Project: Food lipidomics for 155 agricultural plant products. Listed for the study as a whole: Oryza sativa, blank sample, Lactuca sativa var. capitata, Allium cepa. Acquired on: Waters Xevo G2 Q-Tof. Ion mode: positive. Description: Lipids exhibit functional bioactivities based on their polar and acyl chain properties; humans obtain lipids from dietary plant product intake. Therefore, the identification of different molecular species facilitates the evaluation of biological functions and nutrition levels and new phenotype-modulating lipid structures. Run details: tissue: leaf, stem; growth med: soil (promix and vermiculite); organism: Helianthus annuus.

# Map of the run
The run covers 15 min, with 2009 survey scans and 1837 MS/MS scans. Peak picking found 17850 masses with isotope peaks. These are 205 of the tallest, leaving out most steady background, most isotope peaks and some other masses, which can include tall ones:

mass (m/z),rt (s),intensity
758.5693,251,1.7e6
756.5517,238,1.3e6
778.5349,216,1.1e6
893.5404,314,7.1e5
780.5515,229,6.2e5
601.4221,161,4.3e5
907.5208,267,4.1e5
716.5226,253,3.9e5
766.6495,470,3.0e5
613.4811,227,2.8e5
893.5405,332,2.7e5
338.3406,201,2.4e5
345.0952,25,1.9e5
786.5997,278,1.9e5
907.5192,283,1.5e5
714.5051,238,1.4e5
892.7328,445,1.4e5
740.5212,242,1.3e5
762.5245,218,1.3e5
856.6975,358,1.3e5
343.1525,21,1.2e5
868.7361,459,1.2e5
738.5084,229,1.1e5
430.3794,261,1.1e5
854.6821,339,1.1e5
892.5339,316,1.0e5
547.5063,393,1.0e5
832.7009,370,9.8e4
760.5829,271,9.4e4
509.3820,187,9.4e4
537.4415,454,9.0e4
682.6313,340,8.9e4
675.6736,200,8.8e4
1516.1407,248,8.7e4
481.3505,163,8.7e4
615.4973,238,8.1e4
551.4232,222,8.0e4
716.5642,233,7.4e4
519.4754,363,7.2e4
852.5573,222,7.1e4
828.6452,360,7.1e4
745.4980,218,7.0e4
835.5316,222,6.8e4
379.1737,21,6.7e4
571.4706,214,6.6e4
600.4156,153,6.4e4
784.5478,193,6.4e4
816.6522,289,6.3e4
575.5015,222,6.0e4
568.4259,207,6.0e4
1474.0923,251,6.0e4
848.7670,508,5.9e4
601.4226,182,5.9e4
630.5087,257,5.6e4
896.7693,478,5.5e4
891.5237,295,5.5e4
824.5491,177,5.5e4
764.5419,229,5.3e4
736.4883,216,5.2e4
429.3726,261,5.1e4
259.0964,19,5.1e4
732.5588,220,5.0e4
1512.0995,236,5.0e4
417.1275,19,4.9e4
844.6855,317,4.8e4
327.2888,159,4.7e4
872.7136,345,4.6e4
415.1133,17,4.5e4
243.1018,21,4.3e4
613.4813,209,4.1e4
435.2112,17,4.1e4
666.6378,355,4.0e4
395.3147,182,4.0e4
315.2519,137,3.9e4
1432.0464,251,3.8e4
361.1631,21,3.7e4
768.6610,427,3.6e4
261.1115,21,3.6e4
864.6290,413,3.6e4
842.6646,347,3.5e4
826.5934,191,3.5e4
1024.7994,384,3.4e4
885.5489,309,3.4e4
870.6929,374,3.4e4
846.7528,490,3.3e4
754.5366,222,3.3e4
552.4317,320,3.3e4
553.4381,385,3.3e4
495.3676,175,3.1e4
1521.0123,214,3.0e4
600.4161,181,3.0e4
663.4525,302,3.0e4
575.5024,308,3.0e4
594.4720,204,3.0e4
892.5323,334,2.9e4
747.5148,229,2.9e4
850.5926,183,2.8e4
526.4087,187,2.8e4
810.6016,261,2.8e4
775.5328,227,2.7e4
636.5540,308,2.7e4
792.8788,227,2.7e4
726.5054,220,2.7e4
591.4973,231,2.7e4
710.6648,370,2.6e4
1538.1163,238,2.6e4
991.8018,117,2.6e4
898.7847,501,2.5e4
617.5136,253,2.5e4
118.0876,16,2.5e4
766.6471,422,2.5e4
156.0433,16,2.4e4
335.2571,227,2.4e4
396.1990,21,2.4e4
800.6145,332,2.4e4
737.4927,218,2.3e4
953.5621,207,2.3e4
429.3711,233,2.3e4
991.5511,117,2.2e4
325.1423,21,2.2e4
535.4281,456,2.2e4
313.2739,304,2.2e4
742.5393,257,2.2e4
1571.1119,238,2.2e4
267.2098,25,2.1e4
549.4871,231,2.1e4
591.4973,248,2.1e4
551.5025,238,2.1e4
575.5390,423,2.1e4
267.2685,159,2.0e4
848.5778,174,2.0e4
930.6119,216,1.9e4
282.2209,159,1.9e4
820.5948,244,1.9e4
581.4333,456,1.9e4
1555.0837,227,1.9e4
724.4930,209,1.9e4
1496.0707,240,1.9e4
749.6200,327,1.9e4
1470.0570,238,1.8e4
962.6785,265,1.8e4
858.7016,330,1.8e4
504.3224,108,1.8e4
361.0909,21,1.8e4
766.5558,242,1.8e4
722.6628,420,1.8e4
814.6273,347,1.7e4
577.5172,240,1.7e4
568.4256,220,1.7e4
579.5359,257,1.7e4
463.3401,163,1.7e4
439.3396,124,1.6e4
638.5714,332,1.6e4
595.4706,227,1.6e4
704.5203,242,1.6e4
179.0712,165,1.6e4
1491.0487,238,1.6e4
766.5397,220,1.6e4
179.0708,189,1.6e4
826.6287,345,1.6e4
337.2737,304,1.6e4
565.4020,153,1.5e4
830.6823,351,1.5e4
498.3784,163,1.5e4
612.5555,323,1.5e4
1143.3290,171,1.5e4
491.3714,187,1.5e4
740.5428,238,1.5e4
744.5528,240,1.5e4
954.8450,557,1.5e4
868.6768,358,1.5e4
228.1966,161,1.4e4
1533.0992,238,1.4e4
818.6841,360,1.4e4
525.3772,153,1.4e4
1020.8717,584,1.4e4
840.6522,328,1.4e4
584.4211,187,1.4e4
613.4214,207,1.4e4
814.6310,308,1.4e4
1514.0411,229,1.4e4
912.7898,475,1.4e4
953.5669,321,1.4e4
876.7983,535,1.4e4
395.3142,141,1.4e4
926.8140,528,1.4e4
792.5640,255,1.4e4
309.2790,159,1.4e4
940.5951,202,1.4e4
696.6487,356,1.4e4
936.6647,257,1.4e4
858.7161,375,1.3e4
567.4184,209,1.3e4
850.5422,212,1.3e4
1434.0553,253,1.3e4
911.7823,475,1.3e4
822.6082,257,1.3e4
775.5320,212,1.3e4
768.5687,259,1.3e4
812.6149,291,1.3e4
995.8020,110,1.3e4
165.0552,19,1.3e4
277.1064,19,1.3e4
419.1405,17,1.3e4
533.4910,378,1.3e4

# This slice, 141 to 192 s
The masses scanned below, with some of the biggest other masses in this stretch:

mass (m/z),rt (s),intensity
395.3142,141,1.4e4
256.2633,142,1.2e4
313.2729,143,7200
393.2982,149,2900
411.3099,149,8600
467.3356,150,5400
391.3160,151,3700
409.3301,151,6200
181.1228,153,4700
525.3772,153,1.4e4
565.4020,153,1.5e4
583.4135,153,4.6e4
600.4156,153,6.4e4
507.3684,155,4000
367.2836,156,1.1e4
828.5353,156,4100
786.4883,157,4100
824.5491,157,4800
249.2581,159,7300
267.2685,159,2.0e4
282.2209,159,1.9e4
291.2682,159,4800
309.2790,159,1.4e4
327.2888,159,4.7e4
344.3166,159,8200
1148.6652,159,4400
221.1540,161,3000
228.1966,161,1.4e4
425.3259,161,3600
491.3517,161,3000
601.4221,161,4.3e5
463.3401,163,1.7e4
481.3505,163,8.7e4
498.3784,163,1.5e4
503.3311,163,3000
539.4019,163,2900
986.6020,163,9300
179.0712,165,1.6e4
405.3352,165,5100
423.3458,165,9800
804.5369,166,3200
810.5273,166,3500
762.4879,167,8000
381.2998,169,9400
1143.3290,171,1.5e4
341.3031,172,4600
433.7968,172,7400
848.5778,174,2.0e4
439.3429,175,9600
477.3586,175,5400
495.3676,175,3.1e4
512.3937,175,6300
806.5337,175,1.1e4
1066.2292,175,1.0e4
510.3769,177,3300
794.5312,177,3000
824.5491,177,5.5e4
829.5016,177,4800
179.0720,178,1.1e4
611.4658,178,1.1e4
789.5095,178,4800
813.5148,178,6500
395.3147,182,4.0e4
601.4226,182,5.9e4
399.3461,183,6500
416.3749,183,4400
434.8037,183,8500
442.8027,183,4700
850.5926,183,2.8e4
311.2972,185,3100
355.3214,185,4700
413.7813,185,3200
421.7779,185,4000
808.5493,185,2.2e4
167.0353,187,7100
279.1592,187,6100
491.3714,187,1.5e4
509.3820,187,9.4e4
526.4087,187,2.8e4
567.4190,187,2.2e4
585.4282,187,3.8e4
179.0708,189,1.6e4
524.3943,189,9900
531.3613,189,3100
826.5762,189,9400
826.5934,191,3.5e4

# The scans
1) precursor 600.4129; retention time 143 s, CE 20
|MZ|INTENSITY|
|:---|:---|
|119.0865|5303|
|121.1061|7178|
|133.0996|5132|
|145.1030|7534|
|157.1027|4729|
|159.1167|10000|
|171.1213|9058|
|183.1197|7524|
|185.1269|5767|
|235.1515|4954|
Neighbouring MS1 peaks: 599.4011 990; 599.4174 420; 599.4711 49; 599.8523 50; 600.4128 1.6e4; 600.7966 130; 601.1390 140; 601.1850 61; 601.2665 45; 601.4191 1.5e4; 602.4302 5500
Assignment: Small ions: 159.1167 C12H15+, 119.0865 C9H11+.

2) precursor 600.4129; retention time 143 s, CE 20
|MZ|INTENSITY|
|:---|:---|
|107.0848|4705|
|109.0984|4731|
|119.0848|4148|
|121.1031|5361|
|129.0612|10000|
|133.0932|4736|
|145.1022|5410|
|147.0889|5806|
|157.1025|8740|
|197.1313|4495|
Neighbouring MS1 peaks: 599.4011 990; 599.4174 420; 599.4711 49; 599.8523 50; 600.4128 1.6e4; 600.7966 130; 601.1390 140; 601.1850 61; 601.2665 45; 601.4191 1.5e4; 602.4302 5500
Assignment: Small ions: 145.1022 C11H13+.

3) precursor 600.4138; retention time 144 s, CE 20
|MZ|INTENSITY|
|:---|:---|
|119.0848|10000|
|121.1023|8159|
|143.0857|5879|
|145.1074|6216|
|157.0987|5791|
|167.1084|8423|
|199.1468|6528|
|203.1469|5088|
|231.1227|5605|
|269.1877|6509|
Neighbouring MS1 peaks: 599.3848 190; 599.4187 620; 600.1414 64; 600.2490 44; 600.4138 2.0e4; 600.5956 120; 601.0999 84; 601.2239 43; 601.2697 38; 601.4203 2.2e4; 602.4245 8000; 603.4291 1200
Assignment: Small ions: 145.1074 C5H13N4O+, 143.0857 C11H11+, 121.1023 C9H13+.

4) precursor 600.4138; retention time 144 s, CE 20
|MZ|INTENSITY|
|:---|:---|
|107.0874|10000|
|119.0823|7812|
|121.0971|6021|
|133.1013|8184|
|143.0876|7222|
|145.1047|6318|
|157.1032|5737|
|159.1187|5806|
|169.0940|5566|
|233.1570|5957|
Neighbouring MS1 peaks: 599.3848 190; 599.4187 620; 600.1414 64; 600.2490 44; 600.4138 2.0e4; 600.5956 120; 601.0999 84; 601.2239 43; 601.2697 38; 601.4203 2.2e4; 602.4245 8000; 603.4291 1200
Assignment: Small ions: 133.1013 C10H13+.

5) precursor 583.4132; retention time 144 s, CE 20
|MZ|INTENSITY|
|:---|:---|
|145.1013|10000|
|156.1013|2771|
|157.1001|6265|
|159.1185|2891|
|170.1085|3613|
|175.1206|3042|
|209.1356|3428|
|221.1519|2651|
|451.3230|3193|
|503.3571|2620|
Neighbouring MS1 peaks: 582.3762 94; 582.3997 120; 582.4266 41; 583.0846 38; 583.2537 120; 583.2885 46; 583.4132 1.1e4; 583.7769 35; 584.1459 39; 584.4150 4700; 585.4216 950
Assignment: Best ion formula, uncertain: C40H55O3+. This scan alone may not settle the call.

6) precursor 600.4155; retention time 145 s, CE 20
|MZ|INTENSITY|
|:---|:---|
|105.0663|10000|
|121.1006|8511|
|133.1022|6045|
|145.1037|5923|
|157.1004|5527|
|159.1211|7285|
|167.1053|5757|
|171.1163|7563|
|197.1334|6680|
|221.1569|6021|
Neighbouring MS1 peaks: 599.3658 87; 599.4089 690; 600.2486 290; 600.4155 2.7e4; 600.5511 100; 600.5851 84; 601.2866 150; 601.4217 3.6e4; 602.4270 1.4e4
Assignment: Small ions: 133.1022 C10H13+, 121.1006 C9H13+.

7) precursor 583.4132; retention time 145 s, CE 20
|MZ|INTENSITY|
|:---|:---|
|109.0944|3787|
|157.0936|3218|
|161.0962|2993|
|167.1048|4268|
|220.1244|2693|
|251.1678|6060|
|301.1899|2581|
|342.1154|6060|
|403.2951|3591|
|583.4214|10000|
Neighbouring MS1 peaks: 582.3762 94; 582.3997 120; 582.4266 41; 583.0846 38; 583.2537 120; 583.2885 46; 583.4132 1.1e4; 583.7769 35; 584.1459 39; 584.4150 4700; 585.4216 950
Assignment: Unknown.

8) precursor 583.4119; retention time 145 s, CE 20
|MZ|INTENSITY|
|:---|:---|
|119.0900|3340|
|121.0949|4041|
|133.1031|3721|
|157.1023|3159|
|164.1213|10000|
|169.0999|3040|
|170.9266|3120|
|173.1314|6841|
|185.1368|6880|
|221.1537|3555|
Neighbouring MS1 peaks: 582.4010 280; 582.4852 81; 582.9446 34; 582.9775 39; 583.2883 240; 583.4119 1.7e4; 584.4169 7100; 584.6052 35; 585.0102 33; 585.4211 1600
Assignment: Best ion formula, uncertain: C40H55O3+. This scan alone may not settle the call. Some main peaks are unassigned, so the spectrum may be mixed.

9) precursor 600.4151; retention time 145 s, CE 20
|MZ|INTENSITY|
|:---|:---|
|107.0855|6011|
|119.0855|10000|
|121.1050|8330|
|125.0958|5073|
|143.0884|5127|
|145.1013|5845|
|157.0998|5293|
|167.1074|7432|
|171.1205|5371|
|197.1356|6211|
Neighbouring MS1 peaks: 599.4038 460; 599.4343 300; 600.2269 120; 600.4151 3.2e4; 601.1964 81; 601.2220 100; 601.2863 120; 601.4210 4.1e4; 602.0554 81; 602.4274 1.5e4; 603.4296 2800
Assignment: Small ions: 145.1013 C11H13+, 119.0855 C9H11+, 107.0855 C8H11+.

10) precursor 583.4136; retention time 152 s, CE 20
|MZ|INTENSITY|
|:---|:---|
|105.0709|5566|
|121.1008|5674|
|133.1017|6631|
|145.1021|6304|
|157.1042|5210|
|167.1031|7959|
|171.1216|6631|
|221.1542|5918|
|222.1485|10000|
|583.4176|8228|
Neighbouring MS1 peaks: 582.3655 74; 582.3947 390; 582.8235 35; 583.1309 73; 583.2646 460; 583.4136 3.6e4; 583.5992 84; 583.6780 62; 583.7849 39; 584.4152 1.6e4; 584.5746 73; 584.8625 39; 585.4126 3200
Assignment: Best ion formula, uncertain: C40H55O3+.

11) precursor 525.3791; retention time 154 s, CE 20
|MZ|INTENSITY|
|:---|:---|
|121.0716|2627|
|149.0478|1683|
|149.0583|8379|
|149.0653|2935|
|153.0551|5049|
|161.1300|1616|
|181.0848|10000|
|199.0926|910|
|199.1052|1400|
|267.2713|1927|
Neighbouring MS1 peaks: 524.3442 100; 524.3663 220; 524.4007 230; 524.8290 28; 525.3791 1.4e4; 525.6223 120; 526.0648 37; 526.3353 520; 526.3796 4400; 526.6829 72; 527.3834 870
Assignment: Small ions: 153.0551 C8H9O3+.

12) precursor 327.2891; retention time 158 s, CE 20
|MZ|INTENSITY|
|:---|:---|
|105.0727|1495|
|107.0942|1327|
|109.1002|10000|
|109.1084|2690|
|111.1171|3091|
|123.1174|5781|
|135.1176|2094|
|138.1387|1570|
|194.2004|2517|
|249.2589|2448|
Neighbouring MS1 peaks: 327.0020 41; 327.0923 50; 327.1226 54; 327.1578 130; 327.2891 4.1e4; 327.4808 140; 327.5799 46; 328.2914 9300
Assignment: Best ion formula, uncertain: C20H39O3+. Estimated probability 0.81.
Peak formulas, by exact mass:
- m/z 249.2589 C18H33+
- m/z 135.1176 C10H15+
- m/z 123.1174 C9H15+
- m/z 111.1171 C8H15+
- m/z 109.1002 C8H13+

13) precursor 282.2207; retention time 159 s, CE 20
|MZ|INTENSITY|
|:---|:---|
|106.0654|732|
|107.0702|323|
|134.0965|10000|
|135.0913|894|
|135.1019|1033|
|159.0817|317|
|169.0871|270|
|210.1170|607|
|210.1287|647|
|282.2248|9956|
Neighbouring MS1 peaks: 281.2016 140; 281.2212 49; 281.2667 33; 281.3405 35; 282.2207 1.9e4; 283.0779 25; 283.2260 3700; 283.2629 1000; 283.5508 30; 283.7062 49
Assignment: Ranked ion formulas (unconfirmed): C20H28N+ 0.86. Top candidate: [M+H]+ of C20H27N. Assuming C20H28N+: assigned ions: 210.1287 C15H16N+, 134.0965 C9H12N+, 106.0654 C7H8N+.

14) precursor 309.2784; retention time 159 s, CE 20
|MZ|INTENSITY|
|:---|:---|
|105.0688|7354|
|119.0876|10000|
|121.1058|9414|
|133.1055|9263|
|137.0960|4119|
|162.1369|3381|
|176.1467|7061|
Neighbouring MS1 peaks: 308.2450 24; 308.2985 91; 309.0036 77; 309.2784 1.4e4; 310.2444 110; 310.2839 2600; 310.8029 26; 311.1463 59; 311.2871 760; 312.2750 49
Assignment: Best ion formula, uncertain: C20H37O2+. Some main peaks are unassigned, so the spectrum may be mixed.

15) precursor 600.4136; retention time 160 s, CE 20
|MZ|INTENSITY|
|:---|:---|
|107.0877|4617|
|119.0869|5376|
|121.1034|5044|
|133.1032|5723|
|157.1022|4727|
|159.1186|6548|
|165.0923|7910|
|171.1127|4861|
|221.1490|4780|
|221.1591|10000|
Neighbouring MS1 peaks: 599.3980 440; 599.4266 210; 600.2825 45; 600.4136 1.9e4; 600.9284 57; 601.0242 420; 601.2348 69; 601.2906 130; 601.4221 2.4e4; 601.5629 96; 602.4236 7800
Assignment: Small ions: 157.1022 C12H13+.

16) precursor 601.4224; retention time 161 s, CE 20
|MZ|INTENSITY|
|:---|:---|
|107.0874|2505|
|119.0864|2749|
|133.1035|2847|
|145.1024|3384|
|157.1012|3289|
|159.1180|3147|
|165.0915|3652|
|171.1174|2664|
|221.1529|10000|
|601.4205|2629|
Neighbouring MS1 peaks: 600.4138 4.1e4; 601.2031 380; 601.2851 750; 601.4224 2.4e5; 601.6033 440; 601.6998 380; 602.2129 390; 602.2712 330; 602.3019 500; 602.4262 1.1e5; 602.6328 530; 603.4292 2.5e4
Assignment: Composition C40H57O4+; not identified further. Estimated probability 1.00. Class: Prenol lipids.
Peak formulas, by exact mass:
- m/z 601.4205 C40H57O4+ precursor
- m/z 221.1529 C14H21O2+
- m/z 171.1174 C13H15+
- m/z 165.0915 C10H13O2+
- m/z 159.1180 C12H15+
- m/z 157.1012 C12H13+
- m/z 119.0864 C9H11+

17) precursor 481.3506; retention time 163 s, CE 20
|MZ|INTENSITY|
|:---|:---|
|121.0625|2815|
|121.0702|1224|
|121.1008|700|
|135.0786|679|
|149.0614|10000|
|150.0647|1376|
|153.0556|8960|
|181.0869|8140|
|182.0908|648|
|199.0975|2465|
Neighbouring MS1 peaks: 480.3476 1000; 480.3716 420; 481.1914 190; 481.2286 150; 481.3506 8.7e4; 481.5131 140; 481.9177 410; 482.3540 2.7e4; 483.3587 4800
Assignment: Best ion formula, uncertain: C28H49O6+. Another ion of the same compound would help confirm this. Estimated probability 0.87.
Peak formulas, by exact mass:
- m/z 199.0975 C10H15O4+
- m/z 181.0869 C10H13O3+
- m/z 153.0556 C8H9O3+
- m/z 121.1008 C9H13+

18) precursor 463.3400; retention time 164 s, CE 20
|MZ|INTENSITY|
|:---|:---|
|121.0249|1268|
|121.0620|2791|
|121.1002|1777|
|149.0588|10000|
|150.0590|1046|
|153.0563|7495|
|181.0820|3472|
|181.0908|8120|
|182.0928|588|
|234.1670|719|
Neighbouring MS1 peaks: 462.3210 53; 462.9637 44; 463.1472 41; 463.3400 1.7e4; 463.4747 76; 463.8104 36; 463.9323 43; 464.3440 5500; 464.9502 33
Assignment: Comes out with scan 17, and the two masses fit one molecule, C28H48O6, as [M+H]+ there and [M+H-H2O]+ here. The ion is then C28H47O5+.

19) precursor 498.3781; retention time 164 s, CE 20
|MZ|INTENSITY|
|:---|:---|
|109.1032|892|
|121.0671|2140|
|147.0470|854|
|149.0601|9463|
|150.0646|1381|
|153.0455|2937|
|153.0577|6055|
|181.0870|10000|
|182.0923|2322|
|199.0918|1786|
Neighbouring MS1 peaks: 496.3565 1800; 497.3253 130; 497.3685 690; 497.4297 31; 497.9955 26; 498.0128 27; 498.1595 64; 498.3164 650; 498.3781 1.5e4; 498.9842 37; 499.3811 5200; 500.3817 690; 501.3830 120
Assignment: Elutes with scan 17, and the two masses fit one molecule, C28H48O6, as [M+H]+ there and [M+NH4]+ here. That would make the ion C28H52NO6+.
Peak formulas, by exact mass:
- m/z 181.0870 C10H13O3+
- m/z 153.0577 C11H7N+•
- m/z 149.0601 C9H9O2+

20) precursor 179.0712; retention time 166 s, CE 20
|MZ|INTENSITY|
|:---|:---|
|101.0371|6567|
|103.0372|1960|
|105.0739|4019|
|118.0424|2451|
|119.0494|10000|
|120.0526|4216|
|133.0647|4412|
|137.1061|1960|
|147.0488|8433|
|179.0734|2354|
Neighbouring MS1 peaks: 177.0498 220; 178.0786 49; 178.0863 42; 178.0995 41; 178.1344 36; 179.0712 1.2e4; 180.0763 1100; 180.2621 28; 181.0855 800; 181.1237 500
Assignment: Composition C10H11O3+; not identified further. This scan alone may not settle the call.

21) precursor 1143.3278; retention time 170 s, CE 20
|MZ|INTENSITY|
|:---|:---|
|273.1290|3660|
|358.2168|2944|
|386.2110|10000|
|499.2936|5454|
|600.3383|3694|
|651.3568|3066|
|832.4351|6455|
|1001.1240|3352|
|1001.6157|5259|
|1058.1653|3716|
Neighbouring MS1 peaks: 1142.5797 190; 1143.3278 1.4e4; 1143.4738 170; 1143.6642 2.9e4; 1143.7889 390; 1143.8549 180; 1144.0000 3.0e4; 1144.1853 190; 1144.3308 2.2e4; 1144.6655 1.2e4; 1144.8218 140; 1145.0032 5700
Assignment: Likely multiply charged ion. Another ion of the same compound would help confirm this. Estimated probability 0.90. The spectrum may be mixed.

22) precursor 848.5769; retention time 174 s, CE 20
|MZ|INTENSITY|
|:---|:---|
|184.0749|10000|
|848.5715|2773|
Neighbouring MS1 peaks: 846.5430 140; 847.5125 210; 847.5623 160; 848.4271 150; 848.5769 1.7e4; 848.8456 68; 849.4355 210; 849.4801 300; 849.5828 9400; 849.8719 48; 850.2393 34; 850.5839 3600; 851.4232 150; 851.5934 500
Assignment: Likely the lipid PC 40:7;O (C48H82NO9P, [M+H]+). This scan alone may not settle the call. Estimated probability 0.84.
Peak formulas, by exact mass:
- m/z 848.5715 C48H83NO9P+ precursor
- m/z 184.0749 C12H10NO+

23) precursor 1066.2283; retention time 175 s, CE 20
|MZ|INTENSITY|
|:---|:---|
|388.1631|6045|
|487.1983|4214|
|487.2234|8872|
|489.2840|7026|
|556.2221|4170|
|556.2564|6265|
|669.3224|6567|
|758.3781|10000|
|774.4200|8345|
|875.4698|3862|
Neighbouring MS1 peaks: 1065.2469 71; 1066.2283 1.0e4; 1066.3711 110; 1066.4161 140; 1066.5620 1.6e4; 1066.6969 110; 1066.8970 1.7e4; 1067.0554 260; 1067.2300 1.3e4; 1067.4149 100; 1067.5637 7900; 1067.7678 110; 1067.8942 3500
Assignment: Likely multiply charged ion. Another ion of the same compound would help confirm this. Estimated probability 0.90. The spectrum may be mixed.

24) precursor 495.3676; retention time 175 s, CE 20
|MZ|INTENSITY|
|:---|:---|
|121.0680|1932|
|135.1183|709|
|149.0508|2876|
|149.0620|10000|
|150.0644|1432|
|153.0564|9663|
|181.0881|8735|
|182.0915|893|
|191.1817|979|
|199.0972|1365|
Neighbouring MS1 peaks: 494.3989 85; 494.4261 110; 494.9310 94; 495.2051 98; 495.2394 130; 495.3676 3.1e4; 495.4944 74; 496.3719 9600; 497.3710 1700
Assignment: Best ion formula, uncertain: C29H51O6+. This scan alone may not settle the call. Some main peaks are unassigned, so the spectrum may be mixed.

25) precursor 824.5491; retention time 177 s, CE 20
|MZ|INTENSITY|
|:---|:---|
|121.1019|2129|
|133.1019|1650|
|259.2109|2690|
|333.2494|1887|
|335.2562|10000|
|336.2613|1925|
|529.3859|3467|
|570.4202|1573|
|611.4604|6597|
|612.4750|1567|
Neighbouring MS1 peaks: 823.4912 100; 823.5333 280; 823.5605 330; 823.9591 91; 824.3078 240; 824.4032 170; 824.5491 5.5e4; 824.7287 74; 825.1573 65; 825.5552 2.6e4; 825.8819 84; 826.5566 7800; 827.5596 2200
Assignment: Small ions: 133.1019 C10H13+, 121.1019 C9H13+.

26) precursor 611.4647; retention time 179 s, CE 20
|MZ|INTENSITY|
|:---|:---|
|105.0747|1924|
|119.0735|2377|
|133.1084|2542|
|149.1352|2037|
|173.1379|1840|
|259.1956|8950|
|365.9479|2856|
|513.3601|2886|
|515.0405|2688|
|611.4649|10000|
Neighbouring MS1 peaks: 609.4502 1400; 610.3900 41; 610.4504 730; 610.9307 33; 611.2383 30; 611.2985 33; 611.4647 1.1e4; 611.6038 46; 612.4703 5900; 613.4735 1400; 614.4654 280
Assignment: Best ion formula, uncertain: C39H63O5+. This scan alone may not settle the call. Some main peaks are unassigned, so the spectrum may be mixed.

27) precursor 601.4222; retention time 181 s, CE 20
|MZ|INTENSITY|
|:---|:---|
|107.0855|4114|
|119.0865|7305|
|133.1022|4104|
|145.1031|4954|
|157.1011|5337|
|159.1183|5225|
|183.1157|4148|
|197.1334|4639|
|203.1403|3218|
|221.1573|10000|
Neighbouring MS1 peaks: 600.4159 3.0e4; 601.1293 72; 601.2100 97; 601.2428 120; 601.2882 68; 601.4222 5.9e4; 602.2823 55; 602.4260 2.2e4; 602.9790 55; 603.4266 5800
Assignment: Composition C40H57O4+; not identified further. This scan alone may not settle the call.

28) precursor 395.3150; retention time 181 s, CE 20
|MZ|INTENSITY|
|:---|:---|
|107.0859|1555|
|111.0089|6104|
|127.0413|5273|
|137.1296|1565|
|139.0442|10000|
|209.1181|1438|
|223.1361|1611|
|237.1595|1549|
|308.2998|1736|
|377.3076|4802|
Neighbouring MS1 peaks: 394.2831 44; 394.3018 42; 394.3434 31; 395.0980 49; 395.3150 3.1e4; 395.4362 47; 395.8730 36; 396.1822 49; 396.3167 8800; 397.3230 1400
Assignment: Best ion formula, uncertain: C24H43O4+. Some main peaks are unassigned, so the spectrum may be mixed.

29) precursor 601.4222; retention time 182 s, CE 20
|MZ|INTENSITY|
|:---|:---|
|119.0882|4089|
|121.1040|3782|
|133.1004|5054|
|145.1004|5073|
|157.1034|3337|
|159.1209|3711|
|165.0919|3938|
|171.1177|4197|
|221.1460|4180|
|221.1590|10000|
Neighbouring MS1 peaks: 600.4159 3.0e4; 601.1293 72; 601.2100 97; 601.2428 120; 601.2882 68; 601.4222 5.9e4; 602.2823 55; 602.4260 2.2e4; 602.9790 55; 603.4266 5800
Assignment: Composition C40H57O4+; not identified further. Some main peaks are unassigned, so the spectrum may be mixed.

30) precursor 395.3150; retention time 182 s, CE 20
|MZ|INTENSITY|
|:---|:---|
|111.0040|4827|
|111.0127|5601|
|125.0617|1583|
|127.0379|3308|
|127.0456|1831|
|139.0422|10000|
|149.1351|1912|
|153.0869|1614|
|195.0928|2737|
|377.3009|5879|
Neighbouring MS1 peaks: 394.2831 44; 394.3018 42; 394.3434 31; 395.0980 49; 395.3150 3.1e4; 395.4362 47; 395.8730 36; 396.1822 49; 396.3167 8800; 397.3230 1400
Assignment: Best ion formula, uncertain: C24H43O4+. Some main peaks are unassigned, so the spectrum may be mixed.

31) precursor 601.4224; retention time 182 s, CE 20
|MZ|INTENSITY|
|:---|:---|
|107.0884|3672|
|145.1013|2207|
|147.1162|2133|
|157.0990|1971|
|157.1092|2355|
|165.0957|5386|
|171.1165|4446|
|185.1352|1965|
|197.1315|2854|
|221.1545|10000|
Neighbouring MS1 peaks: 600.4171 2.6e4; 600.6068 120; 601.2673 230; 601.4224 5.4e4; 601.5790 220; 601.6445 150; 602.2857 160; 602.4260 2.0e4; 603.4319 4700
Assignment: Best ion formula, uncertain: C40H57O4+.

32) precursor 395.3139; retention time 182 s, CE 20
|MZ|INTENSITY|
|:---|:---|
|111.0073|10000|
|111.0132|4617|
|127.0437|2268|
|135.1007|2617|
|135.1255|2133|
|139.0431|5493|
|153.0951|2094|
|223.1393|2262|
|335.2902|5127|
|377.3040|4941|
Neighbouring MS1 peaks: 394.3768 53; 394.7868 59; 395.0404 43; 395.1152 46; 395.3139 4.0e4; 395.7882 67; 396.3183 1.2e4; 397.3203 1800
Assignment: Best ion formula, uncertain: C24H43O4+. Some main peaks are unassigned, so the spectrum may be mixed.

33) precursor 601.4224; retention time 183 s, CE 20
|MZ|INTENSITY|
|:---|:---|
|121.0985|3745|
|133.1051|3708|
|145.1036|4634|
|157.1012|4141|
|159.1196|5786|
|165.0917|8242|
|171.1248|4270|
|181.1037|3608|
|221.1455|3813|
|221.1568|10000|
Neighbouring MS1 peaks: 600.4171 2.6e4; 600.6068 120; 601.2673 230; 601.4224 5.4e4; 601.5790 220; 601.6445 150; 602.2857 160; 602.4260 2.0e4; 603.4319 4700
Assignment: Composition C40H57O4+; not identified further. This scan alone may not settle the call. Some main peaks are unassigned, so the spectrum may be mixed.

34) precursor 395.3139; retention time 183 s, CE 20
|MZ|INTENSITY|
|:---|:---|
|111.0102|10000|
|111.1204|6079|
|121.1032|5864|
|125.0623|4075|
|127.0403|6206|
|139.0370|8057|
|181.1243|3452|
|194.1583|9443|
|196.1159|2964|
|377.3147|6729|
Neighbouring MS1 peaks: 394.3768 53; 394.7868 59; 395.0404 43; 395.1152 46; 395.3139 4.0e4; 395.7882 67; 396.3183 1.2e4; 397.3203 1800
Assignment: Best ion formula, uncertain: C24H43O4+. This scan alone may not settle the call. Some main peaks are unassigned, so the spectrum may be mixed.

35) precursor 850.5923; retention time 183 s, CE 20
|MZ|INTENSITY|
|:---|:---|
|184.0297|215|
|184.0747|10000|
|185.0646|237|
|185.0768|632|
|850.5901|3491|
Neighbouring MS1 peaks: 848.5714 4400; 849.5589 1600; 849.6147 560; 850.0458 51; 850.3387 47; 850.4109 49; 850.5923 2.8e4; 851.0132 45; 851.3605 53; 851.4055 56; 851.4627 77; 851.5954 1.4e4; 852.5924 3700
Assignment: Ion C48H85NO9P+, likely [M+H]+ of C48H84NO9P; structure open. Estimated probability 0.84.
Peak formulas, by exact mass:
- m/z 850.5901 C48H85NO9P+ precursor
- m/z 184.0747 C12H10NO+

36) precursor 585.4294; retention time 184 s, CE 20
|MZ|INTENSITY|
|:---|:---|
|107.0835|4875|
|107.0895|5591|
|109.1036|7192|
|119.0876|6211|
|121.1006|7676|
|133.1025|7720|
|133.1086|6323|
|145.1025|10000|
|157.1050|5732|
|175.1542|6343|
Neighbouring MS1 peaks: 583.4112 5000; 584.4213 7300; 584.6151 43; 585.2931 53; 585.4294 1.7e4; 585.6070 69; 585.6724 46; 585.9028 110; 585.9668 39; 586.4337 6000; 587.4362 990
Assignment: Best ion formula, uncertain: C40H57O3+. Some main peaks are unassigned, so the spectrum may be mixed.

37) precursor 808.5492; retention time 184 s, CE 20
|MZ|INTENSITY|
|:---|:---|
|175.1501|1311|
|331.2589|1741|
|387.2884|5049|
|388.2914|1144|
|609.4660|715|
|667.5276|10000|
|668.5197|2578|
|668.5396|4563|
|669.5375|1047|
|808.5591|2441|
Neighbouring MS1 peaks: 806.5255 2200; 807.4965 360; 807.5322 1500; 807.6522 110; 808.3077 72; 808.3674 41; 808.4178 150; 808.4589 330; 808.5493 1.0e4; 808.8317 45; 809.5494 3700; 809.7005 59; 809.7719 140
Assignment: Best ion formula, uncertain: C45H79NO9P+.

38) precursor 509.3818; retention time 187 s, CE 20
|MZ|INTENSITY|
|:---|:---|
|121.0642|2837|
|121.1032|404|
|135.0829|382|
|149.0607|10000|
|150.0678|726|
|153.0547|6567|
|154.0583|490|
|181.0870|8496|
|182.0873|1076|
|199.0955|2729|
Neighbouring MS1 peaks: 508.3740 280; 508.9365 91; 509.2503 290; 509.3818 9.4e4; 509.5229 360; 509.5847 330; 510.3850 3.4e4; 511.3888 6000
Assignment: Ion C30H53O6+, likely [M+H]+ of C30H52O6; structure open. Estimated probability 0.99.
Structure candidates for C30H52O6 [M+H]+, most likely first:
- CCCCCCCCCCCCCCCCCC(O)CC(=O)OCCCc1cc(O)c(O)c(OC)c1 (in silico), p=0.12
- CCCCCCCC(C)CCCCCCCCC(O)CC(=O)OCCCc1cc(O)c(O)c(OC)c1 (in silico), p=0.05
- not listed, p=0.83
Peak formulas, by exact mass:
- m/z 199.0955 C10H15O4+
- m/z 181.0870 C10H13O3+
- m/z 153.0547 C8H9O3+
- m/z 149.0607 C9H9O2+
- m/z 121.0642 C8H9O+

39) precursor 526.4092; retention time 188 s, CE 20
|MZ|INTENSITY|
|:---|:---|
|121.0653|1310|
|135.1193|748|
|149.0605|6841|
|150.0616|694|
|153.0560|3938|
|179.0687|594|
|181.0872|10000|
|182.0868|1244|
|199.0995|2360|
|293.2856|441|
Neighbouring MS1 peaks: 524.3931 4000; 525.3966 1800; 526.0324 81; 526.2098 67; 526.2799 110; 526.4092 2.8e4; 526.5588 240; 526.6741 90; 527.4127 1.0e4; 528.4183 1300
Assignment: Appears at about the same time as scan 38, and the two masses fit one molecule, C30H52O6, as [M+H]+ there and [M+NH4]+ here. So this ion is probably C30H56NO6+.
Peak formulas, by exact mass:
- m/z 293.2856 C20H37O+
- m/z 199.0995 C13H13NO+•
- m/z 181.0872 C10H13O3+
- m/z 149.0605 C9H9O2+
- m/z 121.0653 C8H9O+

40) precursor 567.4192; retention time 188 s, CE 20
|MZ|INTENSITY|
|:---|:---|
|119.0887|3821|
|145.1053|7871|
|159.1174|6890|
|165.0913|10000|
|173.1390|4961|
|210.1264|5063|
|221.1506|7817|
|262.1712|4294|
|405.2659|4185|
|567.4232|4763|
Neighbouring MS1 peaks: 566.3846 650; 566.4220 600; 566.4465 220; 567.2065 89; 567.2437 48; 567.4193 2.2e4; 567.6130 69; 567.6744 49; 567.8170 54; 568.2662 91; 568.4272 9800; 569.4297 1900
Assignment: Composition C40H55O2+; not identified further. Another ion of the same compound would help confirm this. Some main peaks are unassigned, so the spectrum may be mixed.

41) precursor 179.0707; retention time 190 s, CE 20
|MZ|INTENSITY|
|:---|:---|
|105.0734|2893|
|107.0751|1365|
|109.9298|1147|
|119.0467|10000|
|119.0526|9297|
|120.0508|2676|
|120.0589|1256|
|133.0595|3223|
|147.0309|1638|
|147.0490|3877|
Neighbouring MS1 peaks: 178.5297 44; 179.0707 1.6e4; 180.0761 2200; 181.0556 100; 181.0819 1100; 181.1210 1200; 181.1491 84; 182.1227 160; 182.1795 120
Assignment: Best ion formula, uncertain: C10H11O3+. Some main peaks are unassigned, so the spectrum may be mixed.

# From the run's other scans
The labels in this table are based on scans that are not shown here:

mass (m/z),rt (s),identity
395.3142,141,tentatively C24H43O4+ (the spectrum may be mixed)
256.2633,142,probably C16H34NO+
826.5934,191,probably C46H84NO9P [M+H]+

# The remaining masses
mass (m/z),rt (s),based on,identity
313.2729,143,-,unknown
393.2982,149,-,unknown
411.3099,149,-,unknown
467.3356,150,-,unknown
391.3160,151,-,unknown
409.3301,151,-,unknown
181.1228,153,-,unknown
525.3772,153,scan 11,unknown
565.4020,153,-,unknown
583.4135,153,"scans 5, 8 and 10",tentatively C40H55O3+
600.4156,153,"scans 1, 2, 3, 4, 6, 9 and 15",unknown
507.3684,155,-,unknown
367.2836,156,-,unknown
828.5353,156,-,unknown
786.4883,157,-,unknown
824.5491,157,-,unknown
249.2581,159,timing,probably an in-source fragment of the molecule that gives 327.2888 (tentatively C20H39O3+)
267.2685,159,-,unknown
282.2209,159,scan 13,unknown
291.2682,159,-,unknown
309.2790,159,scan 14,tentatively C20H37O2+ (the spectrum may be mixed)
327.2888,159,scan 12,tentatively C20H39O3+
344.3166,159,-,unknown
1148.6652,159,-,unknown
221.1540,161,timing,probably an in-source fragment of the molecule that gives 601.4221 (C40H57O4+)
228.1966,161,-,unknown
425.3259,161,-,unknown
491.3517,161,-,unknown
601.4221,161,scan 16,C40H57O4+
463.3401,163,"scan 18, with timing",probably [M+H-H2O]+ of the molecule that gives 481.3505 (tentatively C28H48O6)
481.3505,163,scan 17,"tentatively C28H49O6+, which with 503.3311, 498.3784 and 463.3401 fits [M+H]+ of C28H48O6"
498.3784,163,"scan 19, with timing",probably [M+NH4]+ of the molecule that gives 481.3505 (tentatively C28H48O6)
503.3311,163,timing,probably [M+Na]+ of the molecule that gives 481.3505 (tentatively C28H48O6)
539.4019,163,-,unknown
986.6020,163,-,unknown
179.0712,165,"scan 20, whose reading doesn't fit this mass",unknown
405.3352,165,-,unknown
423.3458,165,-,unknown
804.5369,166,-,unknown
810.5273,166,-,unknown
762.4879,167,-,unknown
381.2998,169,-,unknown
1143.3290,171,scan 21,probably a multiply charged ion
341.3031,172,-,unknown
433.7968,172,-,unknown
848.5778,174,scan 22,"likely PC 40:7;O, C48H82NO9P [M+H]+"
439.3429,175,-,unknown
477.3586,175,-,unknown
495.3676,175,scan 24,tentatively C29H51O6+ (the spectrum may be mixed)
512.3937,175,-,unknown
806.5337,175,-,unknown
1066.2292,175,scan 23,probably a multiply charged ion
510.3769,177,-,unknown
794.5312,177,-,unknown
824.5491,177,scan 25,unknown
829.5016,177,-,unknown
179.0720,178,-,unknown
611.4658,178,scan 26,tentatively C39H63O5+ (the spectrum may be mixed)
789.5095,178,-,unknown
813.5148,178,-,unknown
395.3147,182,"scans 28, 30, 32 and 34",tentatively C24H43O4+ (the spectrum may be mixed)
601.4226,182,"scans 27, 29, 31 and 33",probably C40H57O4+
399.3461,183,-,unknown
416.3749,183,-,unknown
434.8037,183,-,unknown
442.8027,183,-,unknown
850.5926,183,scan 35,probably C48H84NO9P [M+H]+
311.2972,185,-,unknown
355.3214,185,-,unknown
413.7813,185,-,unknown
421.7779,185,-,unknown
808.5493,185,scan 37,tentatively C45H79NO9P+
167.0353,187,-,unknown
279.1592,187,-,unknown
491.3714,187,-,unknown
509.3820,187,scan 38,probably C30H52O6 [M+H]+
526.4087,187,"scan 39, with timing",probably [M+NH4]+ of the molecule that gives 509.3820 (C30H52O6)
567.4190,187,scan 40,probably C40H55O2+ (the spectrum may be mixed)
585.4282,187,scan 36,tentatively C40H57O3+ (the spectrum may be mixed)
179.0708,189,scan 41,tentatively C10H11O3+ (the spectrum may be mixed)
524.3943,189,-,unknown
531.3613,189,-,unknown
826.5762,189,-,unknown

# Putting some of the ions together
- At 163 s, 4 masses probably come from one molecule, C28H48O6: 481.3505 [M+H]+, 503.3311 [M+Na]+, 498.3784 [M+NH4]+ and 463.3401 [M+H-H2O]+.
- At 187 s, 2 masses probably come from one molecule, C30H52O6: 509.3820 [M+H]+ and 526.4087 [M+NH4]+.